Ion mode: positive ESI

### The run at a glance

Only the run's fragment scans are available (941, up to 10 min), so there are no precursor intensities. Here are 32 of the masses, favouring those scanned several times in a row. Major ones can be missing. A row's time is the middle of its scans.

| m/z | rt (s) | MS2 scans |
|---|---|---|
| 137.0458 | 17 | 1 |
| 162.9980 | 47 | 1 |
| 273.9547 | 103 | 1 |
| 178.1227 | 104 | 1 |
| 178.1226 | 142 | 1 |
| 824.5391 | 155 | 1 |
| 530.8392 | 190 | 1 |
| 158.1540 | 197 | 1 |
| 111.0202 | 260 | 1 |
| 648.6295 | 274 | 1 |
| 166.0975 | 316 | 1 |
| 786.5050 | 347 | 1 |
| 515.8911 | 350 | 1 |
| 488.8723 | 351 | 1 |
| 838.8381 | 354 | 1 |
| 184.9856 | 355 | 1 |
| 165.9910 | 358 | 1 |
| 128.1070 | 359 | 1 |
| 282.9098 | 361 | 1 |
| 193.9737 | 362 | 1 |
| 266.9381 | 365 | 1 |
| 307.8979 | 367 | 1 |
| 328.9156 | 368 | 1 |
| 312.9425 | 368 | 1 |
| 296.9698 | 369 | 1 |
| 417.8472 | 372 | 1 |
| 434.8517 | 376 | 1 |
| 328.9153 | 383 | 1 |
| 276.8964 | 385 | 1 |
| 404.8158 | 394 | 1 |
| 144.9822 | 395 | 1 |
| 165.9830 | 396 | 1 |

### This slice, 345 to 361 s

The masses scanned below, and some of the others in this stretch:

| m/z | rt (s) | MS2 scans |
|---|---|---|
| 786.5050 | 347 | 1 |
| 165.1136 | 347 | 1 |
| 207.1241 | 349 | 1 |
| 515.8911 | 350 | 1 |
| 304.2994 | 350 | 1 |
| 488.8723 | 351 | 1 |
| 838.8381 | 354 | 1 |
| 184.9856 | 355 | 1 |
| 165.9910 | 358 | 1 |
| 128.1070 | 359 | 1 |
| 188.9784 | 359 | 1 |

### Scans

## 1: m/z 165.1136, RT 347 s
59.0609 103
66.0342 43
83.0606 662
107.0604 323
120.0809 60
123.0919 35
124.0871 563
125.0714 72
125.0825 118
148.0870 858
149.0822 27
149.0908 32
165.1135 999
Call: Ion formula C8H13N4+; adduct and structure open.
Annotated peaks:
- 59.0609: C2H7N2+
- 66.0342: C4H4N+ (loss of C4H9N3)
- 83.0606: C4H7N2+ (loss of C4H6N2)
- 107.0604: C6H7N2+ (loss of C2H6N2)
- 123.0919: C7H11N2+ (loss of CH2N2)
- 124.0871: C6H10N3+ (loss of C2H3N)
- 125.0825: C5H9N4+ (loss of C3H4)
- 148.0870: C8H10N3+ (loss of NH3)
- 165.1135: C8H13N4+ precursor

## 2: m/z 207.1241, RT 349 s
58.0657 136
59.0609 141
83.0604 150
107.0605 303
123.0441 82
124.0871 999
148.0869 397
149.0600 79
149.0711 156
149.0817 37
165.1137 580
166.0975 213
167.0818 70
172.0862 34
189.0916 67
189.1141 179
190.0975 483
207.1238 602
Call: Ion formula C10H15N4O+; adduct and structure open.
Annotated peaks:
- 58.0657: C3H8N+
- 59.0609: C2H7N2+
- 83.0604: C4H7N2+
- 107.0605: C6H7N2+
- 124.0871: C6H10N3+ (loss of C4H5NO)
- 148.0869: C8H10N3+ (loss of C2H5NO)
- 149.0711: C8H9N2O+ (loss of C2H6N2)
- 165.1137: C8H13N4+ (loss of C2H2O)
- 166.0975: C8H12N3O+ (loss of C2H3N)
- 189.1141: C10H13N4+ (loss of H2O)
- 190.0975: C10H12N3O+ (loss of NH3)
- 207.1238: C10H15N4O+ precursor

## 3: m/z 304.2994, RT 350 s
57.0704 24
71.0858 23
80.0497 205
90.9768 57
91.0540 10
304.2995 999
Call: [M]+ of C21H38N: Cetylpyridinium, CCCCCCCCCCCCCCCC[n+]1ccccc1, or an isomer much like it. Likely class: Pyridines and derivatives.
Annotated peaks:
- 57.0704: C4H9+
- 71.0858: C5H11+
- 80.0497: C5H6N+
- 91.0540: C7H7+
- 304.2995: C21H38N+ precursor

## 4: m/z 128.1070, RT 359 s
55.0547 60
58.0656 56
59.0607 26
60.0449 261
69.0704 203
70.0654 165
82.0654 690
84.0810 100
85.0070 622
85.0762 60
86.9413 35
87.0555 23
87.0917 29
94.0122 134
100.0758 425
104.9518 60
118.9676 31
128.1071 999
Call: Ion formula C7H14NO+; adduct and structure open.
Annotated peaks:
- 55.0547: C4H7+ (loss of C3H7NO)
- 58.0656: C3H8N+ (loss of C4H6O)
- 60.0449: C2H6NO+ (loss of C5H8)
- 69.0704: C5H9+ (loss of C2H5NO)
- 70.0654: C4H8N+ (loss of C3H6O)
- 82.0654: C5H8N+ (loss of C2H6O)
- 84.0810: C5H10N+ (loss of C2H4O)
- 100.0758: C5H10NO+ (loss of C2H4)
- 128.1071: C7H14NO+ precursor

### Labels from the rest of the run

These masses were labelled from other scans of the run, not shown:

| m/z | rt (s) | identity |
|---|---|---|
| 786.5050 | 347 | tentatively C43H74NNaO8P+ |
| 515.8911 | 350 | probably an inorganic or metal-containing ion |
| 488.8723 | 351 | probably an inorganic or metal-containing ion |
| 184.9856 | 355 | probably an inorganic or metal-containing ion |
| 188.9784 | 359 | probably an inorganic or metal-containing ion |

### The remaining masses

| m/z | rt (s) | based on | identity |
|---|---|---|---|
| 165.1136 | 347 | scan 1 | C8H13N4+ |
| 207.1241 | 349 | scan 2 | C10H15N4O+ |
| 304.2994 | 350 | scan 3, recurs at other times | Cetylpyridinium or an isomer, C21H38N [M]+, usually a lab contaminant (perhaps background, or a peak's tail) |
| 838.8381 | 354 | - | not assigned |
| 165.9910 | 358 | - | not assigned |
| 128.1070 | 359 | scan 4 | C7H14NO+ |